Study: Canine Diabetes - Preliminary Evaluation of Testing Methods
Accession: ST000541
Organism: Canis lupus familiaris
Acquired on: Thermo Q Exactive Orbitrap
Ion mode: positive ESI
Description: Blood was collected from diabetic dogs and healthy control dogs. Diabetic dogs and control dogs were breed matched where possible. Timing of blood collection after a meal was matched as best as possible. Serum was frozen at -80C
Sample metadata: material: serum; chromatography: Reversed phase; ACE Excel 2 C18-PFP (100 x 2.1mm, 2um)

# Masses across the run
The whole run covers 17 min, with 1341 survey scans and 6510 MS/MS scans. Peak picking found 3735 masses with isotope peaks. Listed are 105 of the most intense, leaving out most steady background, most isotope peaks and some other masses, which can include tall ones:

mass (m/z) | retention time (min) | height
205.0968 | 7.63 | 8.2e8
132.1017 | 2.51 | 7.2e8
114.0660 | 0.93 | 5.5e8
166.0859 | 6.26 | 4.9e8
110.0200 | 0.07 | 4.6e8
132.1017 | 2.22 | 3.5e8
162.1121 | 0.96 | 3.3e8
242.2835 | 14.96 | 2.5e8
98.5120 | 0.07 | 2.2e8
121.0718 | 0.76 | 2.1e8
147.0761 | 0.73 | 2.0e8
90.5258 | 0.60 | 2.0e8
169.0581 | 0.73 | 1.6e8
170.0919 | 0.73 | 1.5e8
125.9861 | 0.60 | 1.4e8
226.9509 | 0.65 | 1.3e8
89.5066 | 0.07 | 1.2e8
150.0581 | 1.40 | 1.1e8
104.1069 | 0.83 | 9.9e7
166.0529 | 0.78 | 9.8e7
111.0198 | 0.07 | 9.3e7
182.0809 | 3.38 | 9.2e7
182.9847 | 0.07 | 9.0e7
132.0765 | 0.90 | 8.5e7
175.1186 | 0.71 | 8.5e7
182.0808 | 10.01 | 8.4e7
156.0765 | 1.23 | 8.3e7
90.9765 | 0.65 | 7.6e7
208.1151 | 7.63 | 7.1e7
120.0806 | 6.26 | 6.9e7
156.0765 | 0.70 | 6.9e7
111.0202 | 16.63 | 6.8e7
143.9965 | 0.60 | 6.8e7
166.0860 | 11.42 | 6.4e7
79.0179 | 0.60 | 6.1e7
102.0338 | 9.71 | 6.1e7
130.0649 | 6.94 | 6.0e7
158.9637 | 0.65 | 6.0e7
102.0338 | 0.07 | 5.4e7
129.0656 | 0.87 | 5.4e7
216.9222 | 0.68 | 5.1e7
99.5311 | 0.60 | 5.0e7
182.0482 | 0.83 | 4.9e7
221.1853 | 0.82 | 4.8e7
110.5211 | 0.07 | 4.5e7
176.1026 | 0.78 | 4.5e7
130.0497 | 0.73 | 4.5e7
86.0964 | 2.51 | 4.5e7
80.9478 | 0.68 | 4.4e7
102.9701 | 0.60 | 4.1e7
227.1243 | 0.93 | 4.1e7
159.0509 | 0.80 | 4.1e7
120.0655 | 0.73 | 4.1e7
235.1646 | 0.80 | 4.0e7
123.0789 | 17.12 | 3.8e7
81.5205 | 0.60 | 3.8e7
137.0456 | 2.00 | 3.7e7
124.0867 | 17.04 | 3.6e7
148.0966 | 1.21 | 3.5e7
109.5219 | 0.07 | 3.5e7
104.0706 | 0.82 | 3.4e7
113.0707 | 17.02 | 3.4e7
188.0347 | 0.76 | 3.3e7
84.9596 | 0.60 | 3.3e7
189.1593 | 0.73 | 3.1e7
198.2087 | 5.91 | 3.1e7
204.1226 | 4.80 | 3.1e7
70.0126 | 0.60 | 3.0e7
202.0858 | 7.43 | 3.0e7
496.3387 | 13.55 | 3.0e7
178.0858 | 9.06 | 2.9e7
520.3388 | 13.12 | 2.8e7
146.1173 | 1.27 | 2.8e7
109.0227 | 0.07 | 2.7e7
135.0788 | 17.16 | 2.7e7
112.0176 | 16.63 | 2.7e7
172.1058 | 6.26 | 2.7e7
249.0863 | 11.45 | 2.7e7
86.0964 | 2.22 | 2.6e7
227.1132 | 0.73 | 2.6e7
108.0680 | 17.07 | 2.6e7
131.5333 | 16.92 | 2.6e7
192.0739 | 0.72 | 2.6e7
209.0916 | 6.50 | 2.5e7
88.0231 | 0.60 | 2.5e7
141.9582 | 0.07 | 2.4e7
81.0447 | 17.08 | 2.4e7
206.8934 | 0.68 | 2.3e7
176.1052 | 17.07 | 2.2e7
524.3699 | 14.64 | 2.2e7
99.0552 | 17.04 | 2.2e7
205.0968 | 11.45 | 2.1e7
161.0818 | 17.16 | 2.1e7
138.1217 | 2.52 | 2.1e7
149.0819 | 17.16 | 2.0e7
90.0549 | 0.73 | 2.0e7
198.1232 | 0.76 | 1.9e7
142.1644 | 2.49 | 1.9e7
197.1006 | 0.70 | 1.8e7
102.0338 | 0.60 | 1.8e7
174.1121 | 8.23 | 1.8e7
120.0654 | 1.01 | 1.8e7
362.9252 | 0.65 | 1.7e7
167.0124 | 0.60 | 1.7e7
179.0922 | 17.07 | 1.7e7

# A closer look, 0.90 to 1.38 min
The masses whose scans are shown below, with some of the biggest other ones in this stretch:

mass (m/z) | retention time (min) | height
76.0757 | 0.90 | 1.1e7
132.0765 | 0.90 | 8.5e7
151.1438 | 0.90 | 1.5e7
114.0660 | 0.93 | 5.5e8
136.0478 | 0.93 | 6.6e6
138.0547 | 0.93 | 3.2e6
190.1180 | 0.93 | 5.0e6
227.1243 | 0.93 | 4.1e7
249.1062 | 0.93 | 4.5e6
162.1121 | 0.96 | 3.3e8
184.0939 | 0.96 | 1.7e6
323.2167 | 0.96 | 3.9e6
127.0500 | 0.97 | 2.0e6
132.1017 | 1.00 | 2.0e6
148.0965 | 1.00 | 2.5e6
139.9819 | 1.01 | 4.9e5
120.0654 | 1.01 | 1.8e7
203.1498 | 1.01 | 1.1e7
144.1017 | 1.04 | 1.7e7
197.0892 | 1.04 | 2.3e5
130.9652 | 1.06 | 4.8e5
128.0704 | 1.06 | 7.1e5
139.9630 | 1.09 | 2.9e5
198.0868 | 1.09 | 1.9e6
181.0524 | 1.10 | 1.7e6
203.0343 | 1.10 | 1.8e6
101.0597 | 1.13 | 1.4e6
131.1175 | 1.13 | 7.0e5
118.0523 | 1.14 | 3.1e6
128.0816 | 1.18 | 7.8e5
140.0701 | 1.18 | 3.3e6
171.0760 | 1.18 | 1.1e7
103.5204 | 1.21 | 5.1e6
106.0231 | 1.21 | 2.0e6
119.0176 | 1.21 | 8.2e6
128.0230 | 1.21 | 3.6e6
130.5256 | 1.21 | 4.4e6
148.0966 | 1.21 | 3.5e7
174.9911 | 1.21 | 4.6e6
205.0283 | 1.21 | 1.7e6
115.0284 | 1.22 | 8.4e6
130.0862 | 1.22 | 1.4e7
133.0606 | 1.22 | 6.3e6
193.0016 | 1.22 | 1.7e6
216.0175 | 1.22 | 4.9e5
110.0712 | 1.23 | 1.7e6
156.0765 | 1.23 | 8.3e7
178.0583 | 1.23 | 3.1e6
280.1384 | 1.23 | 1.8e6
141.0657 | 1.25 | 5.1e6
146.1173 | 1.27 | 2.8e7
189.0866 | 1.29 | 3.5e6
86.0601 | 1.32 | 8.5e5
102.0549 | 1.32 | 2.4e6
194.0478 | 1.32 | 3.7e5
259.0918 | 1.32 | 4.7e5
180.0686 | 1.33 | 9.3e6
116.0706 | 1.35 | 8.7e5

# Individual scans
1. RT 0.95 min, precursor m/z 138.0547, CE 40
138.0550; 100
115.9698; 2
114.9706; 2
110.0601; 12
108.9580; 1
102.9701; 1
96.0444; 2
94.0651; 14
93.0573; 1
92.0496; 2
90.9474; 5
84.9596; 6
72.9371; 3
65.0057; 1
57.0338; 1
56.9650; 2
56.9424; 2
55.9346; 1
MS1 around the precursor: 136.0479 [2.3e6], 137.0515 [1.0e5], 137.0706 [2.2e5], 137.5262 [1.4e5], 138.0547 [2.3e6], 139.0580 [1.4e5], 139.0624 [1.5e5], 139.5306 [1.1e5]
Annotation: Ion formula C7H8NO2+; adduct and structure open. Estimated probability 1.00. Likely class: Pyridines and derivatives.
Peak assignments: 57.0338: C3H5O+ (C4H3NO lost); 92.0496: C6H6N+ (CH2O2 lost); 94.0651: C6H8N+ (CO2 lost); 96.0444: C5H6NO+ (C2H2O lost); 110.0601: C6H8NO+ (CO lost); 138.0550: precursor

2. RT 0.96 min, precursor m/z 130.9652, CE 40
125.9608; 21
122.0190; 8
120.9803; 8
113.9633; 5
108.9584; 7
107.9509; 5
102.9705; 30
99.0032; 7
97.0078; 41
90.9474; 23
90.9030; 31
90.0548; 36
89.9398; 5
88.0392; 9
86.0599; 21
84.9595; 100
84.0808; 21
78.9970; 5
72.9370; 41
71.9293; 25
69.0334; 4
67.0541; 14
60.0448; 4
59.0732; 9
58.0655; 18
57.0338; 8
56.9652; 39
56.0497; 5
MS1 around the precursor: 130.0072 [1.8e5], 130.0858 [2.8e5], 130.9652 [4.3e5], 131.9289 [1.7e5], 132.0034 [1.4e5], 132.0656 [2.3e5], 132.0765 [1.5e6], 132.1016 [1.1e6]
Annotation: Probably not a sample metabolite as such: calcium adduct ion, CaC3H2NONa+. Estimated probability 0.60.

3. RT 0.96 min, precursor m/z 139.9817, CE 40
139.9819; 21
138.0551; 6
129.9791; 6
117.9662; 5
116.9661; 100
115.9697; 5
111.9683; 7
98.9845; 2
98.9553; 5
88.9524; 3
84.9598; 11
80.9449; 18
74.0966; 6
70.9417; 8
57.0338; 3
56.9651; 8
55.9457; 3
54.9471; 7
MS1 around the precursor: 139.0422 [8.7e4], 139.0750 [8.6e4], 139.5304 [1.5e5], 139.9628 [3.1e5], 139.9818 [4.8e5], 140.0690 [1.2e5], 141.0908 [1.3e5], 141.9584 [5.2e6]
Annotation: Likely inorganic or metal-containing ion. Estimated probability 0.80. The spectrum may be mixed.

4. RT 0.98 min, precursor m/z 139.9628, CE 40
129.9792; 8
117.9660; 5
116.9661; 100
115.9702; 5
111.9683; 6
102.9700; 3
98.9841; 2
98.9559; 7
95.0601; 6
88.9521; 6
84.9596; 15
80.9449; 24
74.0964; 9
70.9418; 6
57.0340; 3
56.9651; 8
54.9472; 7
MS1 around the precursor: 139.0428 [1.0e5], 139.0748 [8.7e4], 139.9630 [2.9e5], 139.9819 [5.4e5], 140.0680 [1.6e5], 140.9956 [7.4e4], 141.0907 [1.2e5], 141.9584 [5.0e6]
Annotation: Likely inorganic or metal-containing ion. Estimated probability 0.80. The spectrum may be mixed.

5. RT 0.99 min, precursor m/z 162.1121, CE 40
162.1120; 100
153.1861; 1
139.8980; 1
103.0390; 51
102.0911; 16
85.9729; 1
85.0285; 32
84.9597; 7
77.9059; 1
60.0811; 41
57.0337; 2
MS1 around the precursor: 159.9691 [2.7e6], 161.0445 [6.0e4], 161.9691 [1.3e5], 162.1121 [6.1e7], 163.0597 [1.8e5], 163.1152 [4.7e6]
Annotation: Ion formula C7H16NO3+; adduct and structure open. Estimated probability 1.00. Likely class: Organonitrogen compounds.
Peak assignments: 57.0337: C3H5O+ (C4H11NO2 lost); 60.0811: C3H10N+ (C4H6O3 lost); 85.0285: C4H5O2+; 102.0911: C5H12NO+ (C2H4O2 lost); 103.0390: C4H7O3+ (C3H9N lost); 162.1120: precursor

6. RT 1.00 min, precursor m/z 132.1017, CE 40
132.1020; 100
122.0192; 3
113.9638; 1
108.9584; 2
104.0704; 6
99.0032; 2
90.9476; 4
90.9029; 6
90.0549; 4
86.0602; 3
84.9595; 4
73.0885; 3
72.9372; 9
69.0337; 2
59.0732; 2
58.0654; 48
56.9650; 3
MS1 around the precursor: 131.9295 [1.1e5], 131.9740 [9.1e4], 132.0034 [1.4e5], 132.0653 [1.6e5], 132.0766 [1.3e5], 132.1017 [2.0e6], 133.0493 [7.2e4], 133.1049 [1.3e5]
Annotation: Ion formula C6H14NO2+; adduct and structure open. Estimated probability 0.99. Likely class: Carboxylic acids and derivatives.
Chance of each structure for C6H14NO2 [M]+: carboxymethyl-ethyl-dimethylazanium, CC[N+](C)(C)CC(=O)O: 0.06; (2-methoxy-2-oxoethyl)-trimethylazanium, COC(=O)C[N+](C)(C)C: 0.04; other: 0.90
Peak assignments: 58.0654: C3H8N+ (C3H6O2 lost); 69.0337: C4H5O+; 86.0602: C4H8NO+ (C2H6O lost); 90.0549: C3H8NO2+ (C3H6 lost); 104.0704: C4H10NO2+ (C2H4 lost); 132.1020: precursor

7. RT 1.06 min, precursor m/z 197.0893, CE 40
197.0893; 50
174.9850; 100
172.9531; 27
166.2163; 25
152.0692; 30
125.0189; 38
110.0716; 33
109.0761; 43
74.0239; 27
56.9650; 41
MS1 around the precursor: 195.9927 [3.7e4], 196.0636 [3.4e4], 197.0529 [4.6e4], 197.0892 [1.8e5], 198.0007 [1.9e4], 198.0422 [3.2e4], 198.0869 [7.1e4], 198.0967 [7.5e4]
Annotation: Tentative composition C7H14N2NaO3+. This ion alone may not settle the call. Some main peaks are unassigned, so the spectrum may be mixed.

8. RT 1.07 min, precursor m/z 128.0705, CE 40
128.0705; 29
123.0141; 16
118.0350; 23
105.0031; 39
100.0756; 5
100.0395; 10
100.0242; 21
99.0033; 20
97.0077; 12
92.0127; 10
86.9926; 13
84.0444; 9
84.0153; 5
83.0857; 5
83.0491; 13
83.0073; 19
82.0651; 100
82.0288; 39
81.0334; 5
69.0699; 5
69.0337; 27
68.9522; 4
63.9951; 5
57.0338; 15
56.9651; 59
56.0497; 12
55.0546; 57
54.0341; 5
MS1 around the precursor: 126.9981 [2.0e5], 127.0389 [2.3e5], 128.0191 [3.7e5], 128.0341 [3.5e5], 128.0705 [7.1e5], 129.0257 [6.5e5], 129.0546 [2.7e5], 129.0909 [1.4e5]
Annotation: Tentative composition C6H10NO2+. Estimated probability 0.89. The spectrum may be mixed.
Peak assignments: 54.0341: C3H4N+ (C3H6O2 lost); 55.0546: C4H7+ (C2H3NO2 lost); 56.0497: C3H6N+ (C3H4O2 lost); 57.0338: C3H5O+ (C3H5NO lost); 69.0337: C4H5O+ (C2H5NO lost); 69.0699: C5H9+ (CHNO2 lost); 81.0334: C5H5O+ (CH5NO lost); 82.0288: C4H4NO+ (C2H6O lost); 82.0651: C5H8N+ (CH2O2 lost); 83.0491: C5H7O+ (CH3NO lost); 84.0444: C4H6NO+ (C2H4O lost); 100.0395: C4H6NO2+ (C2H4 lost); 100.0756: C5H10NO+ (CO lost); 128.0705: precursor

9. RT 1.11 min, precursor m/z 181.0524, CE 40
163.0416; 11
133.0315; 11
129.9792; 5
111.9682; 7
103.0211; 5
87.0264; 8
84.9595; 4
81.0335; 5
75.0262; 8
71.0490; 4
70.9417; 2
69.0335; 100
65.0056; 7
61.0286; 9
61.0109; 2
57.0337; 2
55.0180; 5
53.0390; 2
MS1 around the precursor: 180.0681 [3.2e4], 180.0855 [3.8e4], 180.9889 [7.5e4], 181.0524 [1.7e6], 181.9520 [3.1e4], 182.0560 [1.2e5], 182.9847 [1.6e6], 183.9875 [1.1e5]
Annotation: C6H13O4S+; most likely C6H12O4S as [M+H]+. No structure assigned. Estimated probability 0.85.
Chance of each structure for C6H12O4S [M+H]+: C[S+]([O-])C=CC(O)C(O)CO (in silico): 0.07; 5-(hydroxymethyl)-3-methylsulfanyloxolane-2,4-diol, CSC1C(O)OC(CO)C1O: 0.04; 2-(hydroxymethyl)-4-methylsulfanyloxolane-3,4-diol, CSC1(O)COC(CO)C1O: 0.03; other: 0.86
Peak assignments: 55.0180: C3H3O+; 61.0286: C2H5O2+ (C4H8O2S lost); 65.0056: CH5OS+ (C5H8O3 lost); 69.0335: C4H5O+; 71.0490: C4H7O+ (C2H6O3S lost); 75.0262: C3H7S+ (C3H6O4 lost); 81.0335: C5H5O+; 87.0264: C4H7S+ (C2H6O4 lost); 103.0211: C4H7OS+ (C2H6O3 lost); 133.0315: C5H9O2S+ (CH4O2 lost); 163.0416: C6H11O3S+ (H2O lost)

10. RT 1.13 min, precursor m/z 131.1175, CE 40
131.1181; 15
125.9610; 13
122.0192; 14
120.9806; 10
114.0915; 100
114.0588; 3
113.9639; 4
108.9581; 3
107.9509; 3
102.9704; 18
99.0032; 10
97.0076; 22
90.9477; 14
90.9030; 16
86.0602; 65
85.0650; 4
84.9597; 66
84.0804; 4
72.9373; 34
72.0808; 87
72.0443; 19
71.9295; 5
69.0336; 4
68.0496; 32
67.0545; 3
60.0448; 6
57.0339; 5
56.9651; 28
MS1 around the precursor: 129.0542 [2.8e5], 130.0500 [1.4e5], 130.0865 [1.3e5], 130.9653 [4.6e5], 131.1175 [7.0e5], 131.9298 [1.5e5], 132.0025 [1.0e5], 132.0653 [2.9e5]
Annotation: C6H15N2O+; most likely C6H14N2O as [M+H]+. No structure assigned. Estimated probability 0.91.
Chance of each structure for C6H14N2O [M+H]+: N-acetylputrescine, CC(=O)NCCCCN: 0.28; other: 0.72
Peak assignments: 57.0339: C3H5O+ (C3H10N2 lost); 60.0448: C2H6NO+ (C4H9N lost); 68.0496: C4H6N+; 69.0336: C4H5O+; 72.0443: C3H6NO+ (C3H9N lost); 72.0808: C4H10N+ (C2H5NO lost); 85.0650: C5H9O+ (CH6N2 lost); 86.0602: C4H8NO+ (C2H7N lost); 114.0915: C6H12NO+ (NH3 lost); 131.1181: precursor

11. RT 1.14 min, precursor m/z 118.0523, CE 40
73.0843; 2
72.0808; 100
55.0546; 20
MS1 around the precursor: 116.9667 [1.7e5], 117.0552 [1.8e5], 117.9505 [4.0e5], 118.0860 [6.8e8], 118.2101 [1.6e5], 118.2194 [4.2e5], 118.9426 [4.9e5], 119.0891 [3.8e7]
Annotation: Unassigned. The spectrum may be mixed.

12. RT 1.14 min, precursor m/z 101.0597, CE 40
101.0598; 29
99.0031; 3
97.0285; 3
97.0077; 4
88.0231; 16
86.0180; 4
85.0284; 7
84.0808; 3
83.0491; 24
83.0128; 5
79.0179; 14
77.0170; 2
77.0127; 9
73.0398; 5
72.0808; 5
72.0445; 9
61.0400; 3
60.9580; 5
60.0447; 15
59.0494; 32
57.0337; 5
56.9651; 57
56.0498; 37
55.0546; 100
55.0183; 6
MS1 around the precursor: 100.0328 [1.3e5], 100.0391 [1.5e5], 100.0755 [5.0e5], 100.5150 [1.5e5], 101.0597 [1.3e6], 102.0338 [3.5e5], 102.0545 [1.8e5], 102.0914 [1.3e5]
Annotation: C5H9O2+; most likely C5H8O2 as [M+H]+. No structure assigned. Estimated probability 0.93.
Chance of each structure for C5H8O2 [M+H]+: 5-valerolactone, O=C1CCCCO1: 0.46; 4-pentenoic acid, C=CCCC(=O)O: 0.05; Gamma-Valerolactone, CC1CCC(=O)O1: 0.05; Glutaraldehyde, O=CCCCC=O: 0.03; other: 0.41
Peak assignments: 55.0183: C3H3O+ (C2H6O lost); 55.0546: C4H7+ (CH2O2 lost); 57.0337: C3H5O+ (C2H4O lost); 59.0494: C3H7O+ (C2H2O lost); 83.0491: C5H7O+ (H2O lost); 85.0284: C4H5O2+ (CH4 lost); 101.0598: precursor

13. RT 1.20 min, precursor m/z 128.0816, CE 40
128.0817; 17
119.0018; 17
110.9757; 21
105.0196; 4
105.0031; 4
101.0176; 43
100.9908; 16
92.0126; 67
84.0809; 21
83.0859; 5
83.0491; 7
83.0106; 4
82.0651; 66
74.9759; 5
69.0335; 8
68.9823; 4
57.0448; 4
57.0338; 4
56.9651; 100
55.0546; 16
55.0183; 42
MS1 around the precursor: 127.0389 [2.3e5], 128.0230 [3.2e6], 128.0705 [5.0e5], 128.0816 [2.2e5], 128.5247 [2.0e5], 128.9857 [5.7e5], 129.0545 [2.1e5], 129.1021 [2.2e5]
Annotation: Tentative composition C5H10N3O+. This ion alone may not settle the call. Some main peaks are unassigned, so the spectrum may be mixed. The spectrum may be mixed.

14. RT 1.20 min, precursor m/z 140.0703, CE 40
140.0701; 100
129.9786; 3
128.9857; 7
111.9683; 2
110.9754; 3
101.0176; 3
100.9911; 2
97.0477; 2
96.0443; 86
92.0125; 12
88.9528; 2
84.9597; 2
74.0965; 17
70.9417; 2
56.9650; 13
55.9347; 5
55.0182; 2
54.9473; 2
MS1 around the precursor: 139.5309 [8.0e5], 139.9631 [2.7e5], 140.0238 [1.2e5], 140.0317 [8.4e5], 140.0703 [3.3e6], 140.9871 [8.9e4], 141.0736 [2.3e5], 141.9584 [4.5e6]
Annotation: Ion formula C7H10NO2+; adduct and structure open. Estimated probability 0.99.
Chance of each structure for C7H9NO2 [M+H]+: 2-pyridin-3-yloxyethanol, OCCOc1cccnc1: 0.14; other: 0.86
Peak assignments: 96.0443: C5H6NO+ (C2H4O lost); 140.0701: precursor

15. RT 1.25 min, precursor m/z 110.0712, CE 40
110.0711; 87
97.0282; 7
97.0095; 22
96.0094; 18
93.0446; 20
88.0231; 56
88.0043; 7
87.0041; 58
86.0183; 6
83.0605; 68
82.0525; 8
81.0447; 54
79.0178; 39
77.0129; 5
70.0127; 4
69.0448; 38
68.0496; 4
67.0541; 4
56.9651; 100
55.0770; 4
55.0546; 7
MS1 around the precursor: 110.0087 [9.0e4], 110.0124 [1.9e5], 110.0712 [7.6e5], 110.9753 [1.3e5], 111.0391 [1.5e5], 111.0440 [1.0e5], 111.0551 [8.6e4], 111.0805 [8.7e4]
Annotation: Tentative composition C5H8N3+. May be an in-source fragment.

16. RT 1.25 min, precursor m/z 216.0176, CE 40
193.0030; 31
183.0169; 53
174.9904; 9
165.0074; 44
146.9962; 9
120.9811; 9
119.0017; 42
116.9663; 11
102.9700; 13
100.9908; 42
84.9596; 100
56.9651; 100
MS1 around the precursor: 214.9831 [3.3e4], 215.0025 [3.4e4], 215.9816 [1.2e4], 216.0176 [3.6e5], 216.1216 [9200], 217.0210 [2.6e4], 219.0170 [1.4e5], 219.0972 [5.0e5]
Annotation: Probably not a sample metabolite as such: calcium adduct ion, CaC6H10NO5+. Estimated probability 0.93.

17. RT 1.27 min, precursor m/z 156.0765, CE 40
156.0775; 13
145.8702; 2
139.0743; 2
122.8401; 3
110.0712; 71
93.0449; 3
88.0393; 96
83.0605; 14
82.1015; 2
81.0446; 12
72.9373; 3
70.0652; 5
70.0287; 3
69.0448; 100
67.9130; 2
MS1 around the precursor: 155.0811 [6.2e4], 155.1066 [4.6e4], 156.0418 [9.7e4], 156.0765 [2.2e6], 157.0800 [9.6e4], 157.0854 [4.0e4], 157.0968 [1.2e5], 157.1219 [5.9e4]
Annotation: C6H9N3O2, seen as [M+H]+. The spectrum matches 3-(1-Pyrazolyl)-alanine, NC(Cn1cccn1)C(=O)O (MSI level 2).
Peak assignments: 69.0448: C3H5N2+ (C3H5NO2 lost); 70.0287: C3H4NO+ (C3H6N2O lost); 81.0446: C4H5N2+ from *Cn1cccn1; 83.0605: C4H7N2+ from *Cn1cccn1; 88.0393: C3H6NO2+ (C3H4N2 lost); 110.0712: C5H8N3+ (CH2O2 lost); 156.0775: precursor

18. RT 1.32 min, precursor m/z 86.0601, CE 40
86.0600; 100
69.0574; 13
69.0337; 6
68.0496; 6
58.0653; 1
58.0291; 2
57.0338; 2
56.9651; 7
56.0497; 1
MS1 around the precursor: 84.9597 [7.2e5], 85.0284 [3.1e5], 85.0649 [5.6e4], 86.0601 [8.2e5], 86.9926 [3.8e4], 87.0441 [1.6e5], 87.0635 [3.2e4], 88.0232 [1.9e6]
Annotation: C4H8NO+; most likely C4H7NO as [M+H]+. No structure assigned. Estimated probability 0.95.
Peak assignments: 56.0497: C3H6N+ (CH2O lost); 57.0338: C3H5O+ (CH3N lost); 58.0291: C2H4NO+ (C2H4 lost); 58.0653: C3H8N+ (CO lost); 68.0496: C4H6N+ (H2O lost); 69.0337: C4H5O+ (NH3 lost); 86.0600: precursor

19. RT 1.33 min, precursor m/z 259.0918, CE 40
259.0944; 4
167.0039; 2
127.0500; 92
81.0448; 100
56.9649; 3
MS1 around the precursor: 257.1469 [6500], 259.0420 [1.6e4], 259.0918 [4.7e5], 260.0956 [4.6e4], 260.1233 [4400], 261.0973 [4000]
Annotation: C10H15N2O6+; most likely C10H14N2O6 as [M+H]+. No structure assigned. Estimated probability 0.98.
Chance of each structure for C10H14N2O6 [M+H]+: Imidazoleacetic acid riboside, O=C(O)Cc1cn(C2OC(CO)C(O)C2O)cn1: 0.41; other: 0.59
Peak assignments: 81.0448: C4H5N2+ (C6H10O6 lost); 127.0500: C5H7N2O2+ (C5H8O4 lost); 259.0944: precursor

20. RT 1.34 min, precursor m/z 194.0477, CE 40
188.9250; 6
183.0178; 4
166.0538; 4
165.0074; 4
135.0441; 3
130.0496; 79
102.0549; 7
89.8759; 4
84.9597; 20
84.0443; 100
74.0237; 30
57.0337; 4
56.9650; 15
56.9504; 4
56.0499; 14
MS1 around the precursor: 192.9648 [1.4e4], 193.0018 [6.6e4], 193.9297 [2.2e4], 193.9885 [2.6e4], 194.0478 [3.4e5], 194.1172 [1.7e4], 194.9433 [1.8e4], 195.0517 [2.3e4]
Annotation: C6H12NO4S+; most likely C6H11NO4S as [M+H]+. No structure assigned. Estimated probability 0.96. Likely class: Carboxylic acids and derivatives.
Peak assignments: 56.0499: C3H6N+ (C3H6O4S lost); 57.0337: C3H5O+ (C3H7NO3S lost); 74.0237: C2H4NO2+ (C4H8O2S lost); 84.0443: C4H6NO+ (C2H6O3S lost); 102.0549: C4H8NO2+ (C2H4O2S lost); 130.0496: C5H8NO3+ (CH4OS lost)

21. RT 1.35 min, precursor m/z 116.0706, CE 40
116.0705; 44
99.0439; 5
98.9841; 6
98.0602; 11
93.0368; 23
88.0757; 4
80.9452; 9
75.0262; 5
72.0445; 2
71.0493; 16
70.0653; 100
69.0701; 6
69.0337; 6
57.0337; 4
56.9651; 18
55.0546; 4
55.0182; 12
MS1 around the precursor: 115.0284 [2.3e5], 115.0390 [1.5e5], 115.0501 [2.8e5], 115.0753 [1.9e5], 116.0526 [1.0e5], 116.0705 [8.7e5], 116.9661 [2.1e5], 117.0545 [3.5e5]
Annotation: Ion formula C5H10NO2+; adduct and structure open. Estimated probability 1.00.
Peak assignments: 55.0182: C3H3O+ (C2H7NO lost); 55.0546: C4H7+ (CH3NO2 lost); 57.0337: C3H5O+ (C2H5NO lost); 69.0337: C4H5O+ (CH5NO lost); 70.0653: C4H8N+ (CH2O2 lost); 71.0493: C4H7O+ (CH3NO lost); 98.0602: C5H8NO+ (H2O lost); 99.0439: C5H7O2+ (NH3 lost); 116.0705: precursor

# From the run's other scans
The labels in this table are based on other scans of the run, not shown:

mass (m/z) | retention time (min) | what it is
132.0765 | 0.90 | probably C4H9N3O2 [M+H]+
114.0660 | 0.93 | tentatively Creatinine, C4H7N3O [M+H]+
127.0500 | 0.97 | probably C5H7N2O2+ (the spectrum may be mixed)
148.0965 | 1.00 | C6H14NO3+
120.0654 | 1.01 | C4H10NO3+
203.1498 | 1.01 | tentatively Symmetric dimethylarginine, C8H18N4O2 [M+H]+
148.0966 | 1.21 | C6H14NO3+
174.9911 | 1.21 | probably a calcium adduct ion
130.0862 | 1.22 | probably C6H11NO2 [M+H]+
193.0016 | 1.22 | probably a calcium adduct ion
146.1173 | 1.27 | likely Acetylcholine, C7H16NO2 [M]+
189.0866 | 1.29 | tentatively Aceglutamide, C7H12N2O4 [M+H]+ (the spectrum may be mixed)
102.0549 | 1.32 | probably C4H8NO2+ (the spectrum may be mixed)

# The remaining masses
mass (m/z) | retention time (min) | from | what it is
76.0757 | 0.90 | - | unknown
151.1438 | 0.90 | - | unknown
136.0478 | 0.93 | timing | probably [M+Na]+ of the molecule that gives 114.0660 (tentatively Creatinine)
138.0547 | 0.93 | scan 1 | C7H8NO2+
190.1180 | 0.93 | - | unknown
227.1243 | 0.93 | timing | probably [2M+H]+ of the molecule that gives 114.0660 (tentatively Creatinine)
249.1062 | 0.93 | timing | probably [2M+Na]+ of the molecule that gives 114.0660 (tentatively Creatinine)
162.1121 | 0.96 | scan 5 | C7H16NO3+, which with 184.0939 and 323.2167 fits [M+H]+ of C7H15NO3
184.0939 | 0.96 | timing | probably [M+Na]+ of the molecule that gives 162.1121 (C7H15NO3)
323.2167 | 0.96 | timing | probably [2M+H]+ of the molecule that gives 162.1121 (C7H15NO3)
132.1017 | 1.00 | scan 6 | C6H14NO2+
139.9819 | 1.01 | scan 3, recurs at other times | probably an inorganic or metal-containing ion (perhaps background, or a peak's tail)
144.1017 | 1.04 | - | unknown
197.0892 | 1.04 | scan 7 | tentatively C7H14N2NaO3+ (the spectrum may be mixed)
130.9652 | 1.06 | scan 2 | probably a calcium adduct ion
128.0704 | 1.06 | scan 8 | tentatively C6H10NO2+ (the spectrum may be mixed)
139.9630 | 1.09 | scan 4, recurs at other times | probably an inorganic or metal-containing ion (perhaps background, or a peak's tail)
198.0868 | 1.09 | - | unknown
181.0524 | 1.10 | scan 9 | probably C6H12O4S [M+H]+
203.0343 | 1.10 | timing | probably [M+Na]+ of the molecule that gives 181.0524 (C6H12O4S)
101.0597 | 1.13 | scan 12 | probably C5H8O2 [M+H]+
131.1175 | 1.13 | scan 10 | probably C6H14N2O [M+H]+
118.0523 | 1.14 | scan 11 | unknown
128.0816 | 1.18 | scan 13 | tentatively C5H10N3O+ (the spectrum may be mixed)
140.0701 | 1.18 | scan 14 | C7H10NO2+
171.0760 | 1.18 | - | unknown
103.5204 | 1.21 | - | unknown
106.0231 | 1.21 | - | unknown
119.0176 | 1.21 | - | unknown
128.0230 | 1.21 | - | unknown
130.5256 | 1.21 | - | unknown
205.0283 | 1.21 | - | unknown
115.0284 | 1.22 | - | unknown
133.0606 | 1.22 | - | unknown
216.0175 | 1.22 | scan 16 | probably a calcium adduct ion
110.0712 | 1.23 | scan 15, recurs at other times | tentatively C5H8N3+ (perhaps background, or a peak's tail)
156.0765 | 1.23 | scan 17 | putatively 3-(1-Pyrazolyl)-alanine, C6H9N3O2 [M+H]+
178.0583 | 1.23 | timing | probably [M+Na]+ of the molecule that gives 156.0765 (putatively 3-(1-Pyrazolyl)-alanine)
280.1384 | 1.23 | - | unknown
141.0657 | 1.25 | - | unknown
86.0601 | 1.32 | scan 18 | probably C4H7NO [M+H]+
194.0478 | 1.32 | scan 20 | probably C6H11NO4S [M+H]+
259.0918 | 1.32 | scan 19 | probably C10H14N2O6 [M+H]+
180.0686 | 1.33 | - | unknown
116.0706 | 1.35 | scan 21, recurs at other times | C5H10NO2+ (perhaps background, or a peak's tail)

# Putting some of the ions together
- At 0.93 min, 4 masses probably come from one molecule, tentatively Creatinine (C4H7N3O): 114.0660 [M+H]+, 136.0478 [M+Na]+, 227.1243 [2M+H]+ and 249.1062 [2M+Na]+.
- At 0.96 min, 3 masses probably come from one molecule, C7H15NO3: 162.1121 [M+H]+, 184.0939 [M+Na]+ and 323.2167 [2M+H]+.
- At 1.10 min, 2 masses probably come from one molecule, C6H12O4S: 181.0524 [M+H]+ and 203.0343 [M+Na]+.
- At 1.23 min, 2 masses probably come from one molecule, putatively 3-(1-Pyrazolyl)-alanine (C6H9N3O2): 156.0765 [M+H]+ and 178.0583 [M+Na]+.